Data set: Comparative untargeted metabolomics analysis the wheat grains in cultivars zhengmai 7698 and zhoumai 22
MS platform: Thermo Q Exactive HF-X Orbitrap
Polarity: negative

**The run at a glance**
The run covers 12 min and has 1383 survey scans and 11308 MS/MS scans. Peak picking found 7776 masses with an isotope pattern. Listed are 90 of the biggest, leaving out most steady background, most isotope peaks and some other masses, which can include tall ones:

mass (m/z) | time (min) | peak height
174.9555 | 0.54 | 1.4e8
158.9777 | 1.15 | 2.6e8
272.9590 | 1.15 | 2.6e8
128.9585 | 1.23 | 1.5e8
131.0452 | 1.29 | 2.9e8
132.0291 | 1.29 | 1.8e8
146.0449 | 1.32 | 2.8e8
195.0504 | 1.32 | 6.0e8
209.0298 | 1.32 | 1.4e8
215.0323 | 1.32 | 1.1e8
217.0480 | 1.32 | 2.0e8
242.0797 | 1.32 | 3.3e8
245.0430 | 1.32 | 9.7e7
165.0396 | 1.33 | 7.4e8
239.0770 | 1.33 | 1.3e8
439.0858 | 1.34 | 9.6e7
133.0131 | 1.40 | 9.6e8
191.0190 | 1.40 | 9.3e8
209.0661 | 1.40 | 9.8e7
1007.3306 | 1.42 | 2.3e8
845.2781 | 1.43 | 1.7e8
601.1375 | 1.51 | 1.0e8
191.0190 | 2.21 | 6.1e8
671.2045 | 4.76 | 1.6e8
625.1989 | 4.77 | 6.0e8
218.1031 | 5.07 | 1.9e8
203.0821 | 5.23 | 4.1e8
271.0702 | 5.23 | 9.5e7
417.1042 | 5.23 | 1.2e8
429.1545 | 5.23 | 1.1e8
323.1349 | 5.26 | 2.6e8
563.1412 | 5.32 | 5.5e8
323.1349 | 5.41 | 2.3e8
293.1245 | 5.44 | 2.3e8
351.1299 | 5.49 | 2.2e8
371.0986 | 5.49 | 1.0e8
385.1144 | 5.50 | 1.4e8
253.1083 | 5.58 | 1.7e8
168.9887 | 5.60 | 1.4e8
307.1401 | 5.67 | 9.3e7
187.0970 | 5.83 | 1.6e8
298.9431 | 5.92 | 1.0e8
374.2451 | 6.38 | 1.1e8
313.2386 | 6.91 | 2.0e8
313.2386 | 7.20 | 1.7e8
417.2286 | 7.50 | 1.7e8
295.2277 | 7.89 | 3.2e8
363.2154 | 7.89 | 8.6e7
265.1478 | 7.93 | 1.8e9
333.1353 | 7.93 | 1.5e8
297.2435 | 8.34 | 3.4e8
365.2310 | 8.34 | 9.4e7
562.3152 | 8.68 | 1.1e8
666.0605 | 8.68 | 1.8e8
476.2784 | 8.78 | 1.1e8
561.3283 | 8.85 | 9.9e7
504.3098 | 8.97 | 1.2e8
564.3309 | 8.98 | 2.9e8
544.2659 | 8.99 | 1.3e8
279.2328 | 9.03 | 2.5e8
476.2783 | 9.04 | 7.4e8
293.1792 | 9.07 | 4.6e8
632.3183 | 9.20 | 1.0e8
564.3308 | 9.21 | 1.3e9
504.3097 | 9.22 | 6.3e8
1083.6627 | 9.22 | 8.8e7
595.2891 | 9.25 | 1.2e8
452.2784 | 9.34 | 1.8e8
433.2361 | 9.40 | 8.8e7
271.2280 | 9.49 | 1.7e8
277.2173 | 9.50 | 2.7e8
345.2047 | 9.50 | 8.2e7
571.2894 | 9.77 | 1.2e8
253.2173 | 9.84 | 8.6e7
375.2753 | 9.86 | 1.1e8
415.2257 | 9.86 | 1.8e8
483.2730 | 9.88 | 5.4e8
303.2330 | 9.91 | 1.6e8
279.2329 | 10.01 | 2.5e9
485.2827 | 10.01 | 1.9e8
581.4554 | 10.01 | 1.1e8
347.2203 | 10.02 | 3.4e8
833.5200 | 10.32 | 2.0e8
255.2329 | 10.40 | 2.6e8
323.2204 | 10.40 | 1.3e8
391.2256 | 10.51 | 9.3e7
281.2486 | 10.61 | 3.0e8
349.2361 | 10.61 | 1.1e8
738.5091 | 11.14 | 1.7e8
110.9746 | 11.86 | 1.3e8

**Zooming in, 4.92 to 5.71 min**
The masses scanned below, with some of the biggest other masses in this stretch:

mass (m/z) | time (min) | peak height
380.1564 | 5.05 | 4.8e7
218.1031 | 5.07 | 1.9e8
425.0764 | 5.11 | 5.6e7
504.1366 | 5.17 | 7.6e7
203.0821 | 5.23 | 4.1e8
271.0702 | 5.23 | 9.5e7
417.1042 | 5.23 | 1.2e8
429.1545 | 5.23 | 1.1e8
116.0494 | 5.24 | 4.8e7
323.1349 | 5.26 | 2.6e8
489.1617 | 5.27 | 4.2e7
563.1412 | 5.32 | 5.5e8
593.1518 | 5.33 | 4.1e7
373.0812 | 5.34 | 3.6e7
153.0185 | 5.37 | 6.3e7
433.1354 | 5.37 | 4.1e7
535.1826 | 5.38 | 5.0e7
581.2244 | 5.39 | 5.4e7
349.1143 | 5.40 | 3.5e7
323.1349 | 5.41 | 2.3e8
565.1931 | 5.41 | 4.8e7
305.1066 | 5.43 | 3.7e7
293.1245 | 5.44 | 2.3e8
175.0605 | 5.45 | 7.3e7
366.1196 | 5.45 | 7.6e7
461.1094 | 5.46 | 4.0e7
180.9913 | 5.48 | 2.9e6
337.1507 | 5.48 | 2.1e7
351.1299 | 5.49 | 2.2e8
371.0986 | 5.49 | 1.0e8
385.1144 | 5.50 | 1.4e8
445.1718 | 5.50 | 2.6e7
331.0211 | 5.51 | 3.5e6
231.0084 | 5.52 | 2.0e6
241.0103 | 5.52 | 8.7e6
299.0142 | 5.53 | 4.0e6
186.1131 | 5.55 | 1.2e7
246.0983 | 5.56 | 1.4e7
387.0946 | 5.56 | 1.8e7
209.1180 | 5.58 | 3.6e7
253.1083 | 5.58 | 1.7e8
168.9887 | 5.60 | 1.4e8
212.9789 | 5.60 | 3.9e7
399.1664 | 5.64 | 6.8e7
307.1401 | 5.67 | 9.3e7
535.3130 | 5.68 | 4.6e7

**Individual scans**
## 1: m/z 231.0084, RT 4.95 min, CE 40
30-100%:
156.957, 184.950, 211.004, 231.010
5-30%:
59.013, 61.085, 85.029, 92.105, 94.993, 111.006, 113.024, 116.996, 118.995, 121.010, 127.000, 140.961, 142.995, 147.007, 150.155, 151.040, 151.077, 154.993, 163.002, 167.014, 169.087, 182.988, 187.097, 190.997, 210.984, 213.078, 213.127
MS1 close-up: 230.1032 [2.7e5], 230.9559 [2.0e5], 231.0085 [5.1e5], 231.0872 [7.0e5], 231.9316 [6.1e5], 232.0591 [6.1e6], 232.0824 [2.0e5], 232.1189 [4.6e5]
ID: Unassigned. The spectrum may be mixed.

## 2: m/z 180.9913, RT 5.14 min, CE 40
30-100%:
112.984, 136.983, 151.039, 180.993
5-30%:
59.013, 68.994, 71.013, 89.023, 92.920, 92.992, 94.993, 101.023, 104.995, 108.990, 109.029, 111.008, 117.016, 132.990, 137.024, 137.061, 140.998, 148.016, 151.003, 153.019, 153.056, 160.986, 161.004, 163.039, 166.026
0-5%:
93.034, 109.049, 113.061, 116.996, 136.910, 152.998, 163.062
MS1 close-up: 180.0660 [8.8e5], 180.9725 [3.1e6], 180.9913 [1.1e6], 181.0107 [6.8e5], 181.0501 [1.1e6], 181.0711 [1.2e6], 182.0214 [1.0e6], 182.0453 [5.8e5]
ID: No confident match or formula. The spectrum may be mixed.

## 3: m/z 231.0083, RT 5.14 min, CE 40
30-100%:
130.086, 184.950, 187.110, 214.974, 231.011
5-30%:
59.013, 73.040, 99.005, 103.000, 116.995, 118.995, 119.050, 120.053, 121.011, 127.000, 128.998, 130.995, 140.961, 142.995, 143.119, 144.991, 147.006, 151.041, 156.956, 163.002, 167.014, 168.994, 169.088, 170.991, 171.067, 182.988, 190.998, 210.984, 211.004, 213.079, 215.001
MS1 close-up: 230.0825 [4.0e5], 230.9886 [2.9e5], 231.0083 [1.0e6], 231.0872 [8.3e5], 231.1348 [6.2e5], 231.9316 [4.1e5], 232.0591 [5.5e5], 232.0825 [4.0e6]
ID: Unassigned. The spectrum may be mixed.

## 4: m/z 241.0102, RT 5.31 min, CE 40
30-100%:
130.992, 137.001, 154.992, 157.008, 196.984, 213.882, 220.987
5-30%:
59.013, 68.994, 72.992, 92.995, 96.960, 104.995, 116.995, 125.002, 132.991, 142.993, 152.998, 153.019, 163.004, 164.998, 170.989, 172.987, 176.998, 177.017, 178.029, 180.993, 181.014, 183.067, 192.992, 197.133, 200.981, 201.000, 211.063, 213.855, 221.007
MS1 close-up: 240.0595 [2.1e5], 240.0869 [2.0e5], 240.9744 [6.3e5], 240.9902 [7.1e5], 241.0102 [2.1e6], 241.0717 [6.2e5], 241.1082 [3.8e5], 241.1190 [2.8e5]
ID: Not annotated. The spectrum may be mixed.

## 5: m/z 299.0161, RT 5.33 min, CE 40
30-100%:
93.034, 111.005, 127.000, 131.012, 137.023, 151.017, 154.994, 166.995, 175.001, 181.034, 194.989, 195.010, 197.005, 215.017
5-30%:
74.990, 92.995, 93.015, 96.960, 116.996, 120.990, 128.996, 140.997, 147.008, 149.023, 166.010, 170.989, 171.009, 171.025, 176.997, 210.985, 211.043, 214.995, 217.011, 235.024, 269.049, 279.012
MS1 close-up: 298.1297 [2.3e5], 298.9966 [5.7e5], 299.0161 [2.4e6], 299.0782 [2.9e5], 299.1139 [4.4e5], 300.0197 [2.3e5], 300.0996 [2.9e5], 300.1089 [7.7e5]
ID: No annotation.

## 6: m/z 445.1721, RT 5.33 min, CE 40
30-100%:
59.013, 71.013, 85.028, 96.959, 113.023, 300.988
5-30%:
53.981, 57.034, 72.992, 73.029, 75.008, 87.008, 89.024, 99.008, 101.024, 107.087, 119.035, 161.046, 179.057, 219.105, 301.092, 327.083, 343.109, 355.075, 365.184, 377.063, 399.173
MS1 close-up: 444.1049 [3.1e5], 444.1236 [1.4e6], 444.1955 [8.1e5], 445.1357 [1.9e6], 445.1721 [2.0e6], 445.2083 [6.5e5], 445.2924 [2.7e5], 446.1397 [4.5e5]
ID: The ion is C20H29O11-. Estimated probability 1.00. The spectrum may be mixed.
Assigned peaks:
  57.034 C3H5O-
  59.013 C2H3O2-
  71.013 C3H3O2-
  72.992 C2HO3-
  73.029 C3H5O2-
  75.008 C2H3O3-
  85.028 C4H5O2-
  87.008 C3H3O3-
  89.024 C3H5O3-
  99.008 C4H3O3-
  101.024 C4H5O3-
  107.087 C8H11-
  113.023 C5H5O3-
  119.035 C4H7O4-
  301.092 C13H17O8-

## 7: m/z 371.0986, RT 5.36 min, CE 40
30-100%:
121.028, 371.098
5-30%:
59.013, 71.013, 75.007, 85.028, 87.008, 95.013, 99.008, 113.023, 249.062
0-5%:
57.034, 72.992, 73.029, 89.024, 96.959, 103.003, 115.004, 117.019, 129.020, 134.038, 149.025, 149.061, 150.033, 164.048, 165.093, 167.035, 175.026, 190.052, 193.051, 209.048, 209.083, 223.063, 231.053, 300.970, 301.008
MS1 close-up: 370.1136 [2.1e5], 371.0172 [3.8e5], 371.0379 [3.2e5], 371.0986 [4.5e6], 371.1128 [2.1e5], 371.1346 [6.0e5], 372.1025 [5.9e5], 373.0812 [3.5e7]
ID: Putatively 6-(3-benzoyloxy-2-hydroxypropoxy)-3,4,5-trihydroxyoxane-2-carboxylic acid (C16H20O10, [M-H]-): OC(COC(=O)c1ccccc1)COC1OC(C(=O)O)C(O)C(O)C1O Stereochemistry is not determined. Belongs to Organooxygen compounds.
Assigned peaks:
  57.034 C3H5O-
  59.013 C2H3O2-
  71.013 C3H3O2-
  72.992 C2HO3-
  73.029 C3H5O2-
  75.007 C2H3O3-
  85.028 C4H5O2-
  87.008 C3H3O3-
  89.024 C3H5O3-
  95.013 C5H3O2-
  99.008 C4H3O3-
  103.003 C3H3O4-
  113.023 C5H5O3-
  115.004 C4H3O4-
  117.019 C4H5O4-
  121.028 C7H5O2-
  371.098 precursor

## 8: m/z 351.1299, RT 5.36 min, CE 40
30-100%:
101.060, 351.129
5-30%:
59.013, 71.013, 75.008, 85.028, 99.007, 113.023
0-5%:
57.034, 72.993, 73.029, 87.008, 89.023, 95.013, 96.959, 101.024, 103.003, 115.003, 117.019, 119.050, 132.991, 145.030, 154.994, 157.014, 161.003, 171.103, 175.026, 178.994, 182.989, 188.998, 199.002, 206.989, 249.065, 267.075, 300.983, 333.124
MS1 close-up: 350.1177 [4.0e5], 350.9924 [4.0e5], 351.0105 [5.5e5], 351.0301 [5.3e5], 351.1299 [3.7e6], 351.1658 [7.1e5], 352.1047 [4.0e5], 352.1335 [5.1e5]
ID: C14H23O10-; most likely C14H24O10 as [M-H]-. No structure assigned. Estimated probability 0.97.
Assigned peaks:
  59.013 C2H3O2-
  71.013 C3H3O2-
  75.008 C2H3O3-
  85.028 C4H5O2-
  87.008 C3H3O3-
  89.023 C3H5O3-
  95.013 C5H3O2-
  99.007 C4H3O3-
  101.060 C5H9O2-
  113.023 C5H5O3-
  117.019 C4H5O4-
  351.129 precursor

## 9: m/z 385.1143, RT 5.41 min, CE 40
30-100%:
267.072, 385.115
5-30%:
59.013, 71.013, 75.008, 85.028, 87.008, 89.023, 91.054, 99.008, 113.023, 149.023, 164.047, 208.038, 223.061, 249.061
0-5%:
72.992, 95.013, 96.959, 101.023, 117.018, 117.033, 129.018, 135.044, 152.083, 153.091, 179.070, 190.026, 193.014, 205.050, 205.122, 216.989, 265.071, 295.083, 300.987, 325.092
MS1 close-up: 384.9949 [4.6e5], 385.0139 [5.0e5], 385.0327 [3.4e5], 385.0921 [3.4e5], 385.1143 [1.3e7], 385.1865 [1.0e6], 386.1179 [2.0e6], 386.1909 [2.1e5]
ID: Mass differences fit C6H10O5 to 223.061.

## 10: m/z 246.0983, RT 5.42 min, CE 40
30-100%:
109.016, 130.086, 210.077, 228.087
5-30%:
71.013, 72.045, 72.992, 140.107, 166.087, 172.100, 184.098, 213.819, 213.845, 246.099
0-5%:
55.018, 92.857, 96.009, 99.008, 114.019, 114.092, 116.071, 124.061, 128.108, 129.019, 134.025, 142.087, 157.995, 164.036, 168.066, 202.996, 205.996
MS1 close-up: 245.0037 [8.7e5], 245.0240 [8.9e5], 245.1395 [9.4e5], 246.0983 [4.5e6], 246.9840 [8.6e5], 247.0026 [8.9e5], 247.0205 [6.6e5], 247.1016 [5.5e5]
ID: C10H16NO6-; most likely C10H17NO6 as [M-H]-. No structure assigned. Estimated probability 0.99. Likely class: Carboxylic acids and derivatives.
Assigned peaks:
  71.013 C3H3O2-
  72.045 C3H6NO-
  72.992 C2HO3-
  96.009 C4H2NO2-
  109.016 C5H3NO2-•
  130.086 C6H12NO2-
  140.107 C8H14NO-
  166.087 C9H12NO2- loss of CH4O4
  210.077 C10H12NO4- loss of 2 H2O
  246.099 precursor
Structure candidates for C10H17NO6 [M-H]-, most likely first:
  23% CCC(C)C(NC(=O)CC(O)C(=O)O)C(=O)O
  5% CCC(C)C(NC(=O)C(O)CC(=O)O)C(=O)O (in silico)
  72% none of these

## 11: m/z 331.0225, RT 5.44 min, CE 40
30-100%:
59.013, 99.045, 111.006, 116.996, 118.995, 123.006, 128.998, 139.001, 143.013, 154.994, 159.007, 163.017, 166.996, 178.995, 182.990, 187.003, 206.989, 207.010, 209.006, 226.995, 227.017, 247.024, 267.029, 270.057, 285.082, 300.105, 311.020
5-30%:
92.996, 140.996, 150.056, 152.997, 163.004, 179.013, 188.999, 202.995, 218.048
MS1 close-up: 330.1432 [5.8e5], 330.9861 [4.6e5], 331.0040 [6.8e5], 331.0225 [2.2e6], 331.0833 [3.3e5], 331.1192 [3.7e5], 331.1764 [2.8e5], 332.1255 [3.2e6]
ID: No confident match or formula. The spectrum may be mixed.

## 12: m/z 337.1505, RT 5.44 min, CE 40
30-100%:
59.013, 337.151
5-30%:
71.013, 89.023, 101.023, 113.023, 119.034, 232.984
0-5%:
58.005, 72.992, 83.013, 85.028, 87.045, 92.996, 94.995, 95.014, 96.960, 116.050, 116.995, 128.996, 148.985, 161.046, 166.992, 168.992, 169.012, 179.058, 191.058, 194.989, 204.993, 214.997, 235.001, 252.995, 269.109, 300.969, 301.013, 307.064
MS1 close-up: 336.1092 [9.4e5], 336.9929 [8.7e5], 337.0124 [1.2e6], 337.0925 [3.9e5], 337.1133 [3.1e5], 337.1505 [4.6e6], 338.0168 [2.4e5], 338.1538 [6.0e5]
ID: No confident match or formula.

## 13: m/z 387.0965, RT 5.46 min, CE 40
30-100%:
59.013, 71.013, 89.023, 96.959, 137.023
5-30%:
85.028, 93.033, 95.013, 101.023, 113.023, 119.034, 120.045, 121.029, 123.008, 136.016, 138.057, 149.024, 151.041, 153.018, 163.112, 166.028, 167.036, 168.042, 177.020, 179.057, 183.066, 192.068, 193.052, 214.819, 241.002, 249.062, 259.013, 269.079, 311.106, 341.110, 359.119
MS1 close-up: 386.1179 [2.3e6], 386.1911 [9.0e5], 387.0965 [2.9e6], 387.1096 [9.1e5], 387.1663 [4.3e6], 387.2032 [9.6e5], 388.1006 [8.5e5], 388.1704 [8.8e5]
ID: Not annotated. The spectrum may be mixed.

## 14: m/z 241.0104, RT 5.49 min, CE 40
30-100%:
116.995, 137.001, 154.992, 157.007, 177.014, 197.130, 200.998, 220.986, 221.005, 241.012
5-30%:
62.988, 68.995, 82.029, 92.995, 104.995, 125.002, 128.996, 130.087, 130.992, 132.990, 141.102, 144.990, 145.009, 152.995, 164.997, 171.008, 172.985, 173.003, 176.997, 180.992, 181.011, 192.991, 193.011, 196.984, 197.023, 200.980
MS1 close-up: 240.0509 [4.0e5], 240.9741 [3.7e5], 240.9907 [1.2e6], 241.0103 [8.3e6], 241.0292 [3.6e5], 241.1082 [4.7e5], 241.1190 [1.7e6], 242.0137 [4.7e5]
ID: Not annotated.

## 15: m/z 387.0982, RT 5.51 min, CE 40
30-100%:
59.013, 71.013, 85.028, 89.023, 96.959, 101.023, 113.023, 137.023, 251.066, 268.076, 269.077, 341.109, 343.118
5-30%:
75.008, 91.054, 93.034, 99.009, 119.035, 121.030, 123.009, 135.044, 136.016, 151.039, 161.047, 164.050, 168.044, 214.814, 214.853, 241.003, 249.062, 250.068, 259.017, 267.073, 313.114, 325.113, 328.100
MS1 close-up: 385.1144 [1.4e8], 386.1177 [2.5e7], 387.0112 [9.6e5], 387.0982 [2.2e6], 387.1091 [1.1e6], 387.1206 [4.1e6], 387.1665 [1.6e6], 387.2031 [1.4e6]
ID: Candidate ion formulas, none certain: C14H19N4O7S-, score 0.55. Under C14H19N4O7S-: fragment formulas: 341.109 C13H17N4O7-, 325.113 C13H17N4O6-, 313.114 C12H17N4O6-, 269.077 C11H13N2O6-, 267.073 C10H11N4O5-, 259.017 C12H7N2O3S-, 251.066 C11H11N2O5-, 249.062 C10H9N4O4-, 241.003 C7H5N4O4S-, 161.047 C7H5N4O-, 151.039 C8H7O3-, 137.023 C7H5O3-, 135.044 C8H7O2-, 119.035 C5H3N4-, 113.023 C5H5O3-, 101.023 C4H5O3-, 99.009 C4H3O3-, 96.959 HO4S-, 93.034 C6H5O-, 91.054 C7H7-, 89.023 C3H5O3-, 85.028 C4H5O2-, 75.008 C2H3O3-, 71.013 C3H3O2-, 59.013 C2H3O2-. The spectrum may be mixed.

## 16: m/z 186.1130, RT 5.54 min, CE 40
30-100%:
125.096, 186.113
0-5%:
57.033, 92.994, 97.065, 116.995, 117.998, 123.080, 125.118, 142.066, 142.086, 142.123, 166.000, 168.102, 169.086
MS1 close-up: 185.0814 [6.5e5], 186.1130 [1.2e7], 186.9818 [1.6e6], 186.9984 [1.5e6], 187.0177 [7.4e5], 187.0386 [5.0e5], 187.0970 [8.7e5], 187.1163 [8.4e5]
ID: C9H16NO3-; most likely C9H17NO3 as [M-H]-. No structure assigned. Estimated probability 0.88.
Assigned peaks:
  97.065 C6H9O- loss of C3H7NO2
  123.080 C8H11O- loss of CH5NO2
  125.096 C8H13O- loss of CH3NO2
  142.123 C8H16NO- loss of CO2
  168.102 C9H14NO2- loss of H2O
  169.086 C9H13O3- loss of NH3
  186.113 precursor

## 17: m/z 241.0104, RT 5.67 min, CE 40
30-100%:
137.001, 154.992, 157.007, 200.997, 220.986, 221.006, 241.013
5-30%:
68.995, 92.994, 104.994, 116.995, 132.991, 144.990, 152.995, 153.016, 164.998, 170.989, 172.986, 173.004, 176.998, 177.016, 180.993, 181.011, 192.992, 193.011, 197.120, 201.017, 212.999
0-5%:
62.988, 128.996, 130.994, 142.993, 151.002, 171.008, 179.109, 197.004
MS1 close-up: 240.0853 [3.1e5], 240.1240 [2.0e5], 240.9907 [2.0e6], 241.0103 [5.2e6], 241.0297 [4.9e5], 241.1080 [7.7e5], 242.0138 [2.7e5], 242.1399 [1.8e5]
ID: Ion formula probably C6H4F7O2-. The call may need more than this one scan.

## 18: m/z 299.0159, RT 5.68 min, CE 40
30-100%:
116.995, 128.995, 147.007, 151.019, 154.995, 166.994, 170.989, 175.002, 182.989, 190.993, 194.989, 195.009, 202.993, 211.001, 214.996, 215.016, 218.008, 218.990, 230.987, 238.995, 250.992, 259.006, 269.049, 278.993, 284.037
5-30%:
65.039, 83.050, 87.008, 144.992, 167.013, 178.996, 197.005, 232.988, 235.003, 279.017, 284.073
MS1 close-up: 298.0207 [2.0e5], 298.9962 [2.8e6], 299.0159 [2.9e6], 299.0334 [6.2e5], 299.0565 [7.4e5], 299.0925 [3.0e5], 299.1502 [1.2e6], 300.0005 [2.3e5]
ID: No annotation. The spectrum may be mixed.

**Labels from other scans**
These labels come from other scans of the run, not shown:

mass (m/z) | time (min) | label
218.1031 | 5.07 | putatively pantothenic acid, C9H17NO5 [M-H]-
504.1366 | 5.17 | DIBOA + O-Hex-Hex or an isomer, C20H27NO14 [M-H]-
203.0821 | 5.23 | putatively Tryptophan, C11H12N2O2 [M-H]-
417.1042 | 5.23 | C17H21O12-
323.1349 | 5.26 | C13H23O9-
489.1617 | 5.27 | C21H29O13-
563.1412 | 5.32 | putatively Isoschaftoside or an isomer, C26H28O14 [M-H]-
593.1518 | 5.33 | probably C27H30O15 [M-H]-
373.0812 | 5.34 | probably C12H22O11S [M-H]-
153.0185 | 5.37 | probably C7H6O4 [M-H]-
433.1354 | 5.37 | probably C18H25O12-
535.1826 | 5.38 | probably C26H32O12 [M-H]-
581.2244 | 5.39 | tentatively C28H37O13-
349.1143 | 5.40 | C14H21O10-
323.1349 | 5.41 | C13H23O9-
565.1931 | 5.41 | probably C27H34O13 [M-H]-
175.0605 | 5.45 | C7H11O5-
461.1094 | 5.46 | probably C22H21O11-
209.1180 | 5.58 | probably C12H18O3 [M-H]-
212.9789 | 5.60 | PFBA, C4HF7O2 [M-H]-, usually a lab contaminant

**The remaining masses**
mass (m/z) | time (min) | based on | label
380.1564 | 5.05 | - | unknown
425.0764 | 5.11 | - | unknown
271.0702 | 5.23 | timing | probably [M-H+HCOONa]- of the molecule that gives 203.0821 (putatively Tryptophan)
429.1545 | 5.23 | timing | probably [2M+Na-2H]- of the molecule that gives 203.0821 (putatively Tryptophan)
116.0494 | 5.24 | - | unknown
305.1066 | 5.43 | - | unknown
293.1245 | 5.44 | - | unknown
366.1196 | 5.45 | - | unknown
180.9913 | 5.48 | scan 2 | unknown
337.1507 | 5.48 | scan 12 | unknown
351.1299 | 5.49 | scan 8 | probably C14H24O10 [M-H]-
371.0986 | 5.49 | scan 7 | putatively 6-(3-benzoyloxy-2-hydroxypropoxy)-3,4,5-trihydroxyoxane-2-carboxylic acid or an isomer, C16H20O10 [M-H]-
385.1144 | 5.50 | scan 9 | unknown
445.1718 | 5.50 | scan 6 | C20H29O11- (the spectrum may be mixed)
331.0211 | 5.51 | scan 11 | unknown
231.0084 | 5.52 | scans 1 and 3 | unknown
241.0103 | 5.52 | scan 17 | tentatively C6H4F7O2-
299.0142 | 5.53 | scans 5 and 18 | unknown
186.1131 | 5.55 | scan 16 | probably C9H17NO3 [M-H]-
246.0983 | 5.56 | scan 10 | probably C10H17NO6 [M-H]-
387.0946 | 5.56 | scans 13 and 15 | unknown
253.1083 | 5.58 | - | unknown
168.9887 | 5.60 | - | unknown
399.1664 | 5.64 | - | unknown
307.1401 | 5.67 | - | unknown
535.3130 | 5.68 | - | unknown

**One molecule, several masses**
- At 5.23 min, 3 masses probably come from one molecule, putatively Tryptophan (C11H12N2O2): 203.0821 [M-H]-, 271.0702 [M-H+HCOONa]- and 429.1545 [2M+Na-2H]-.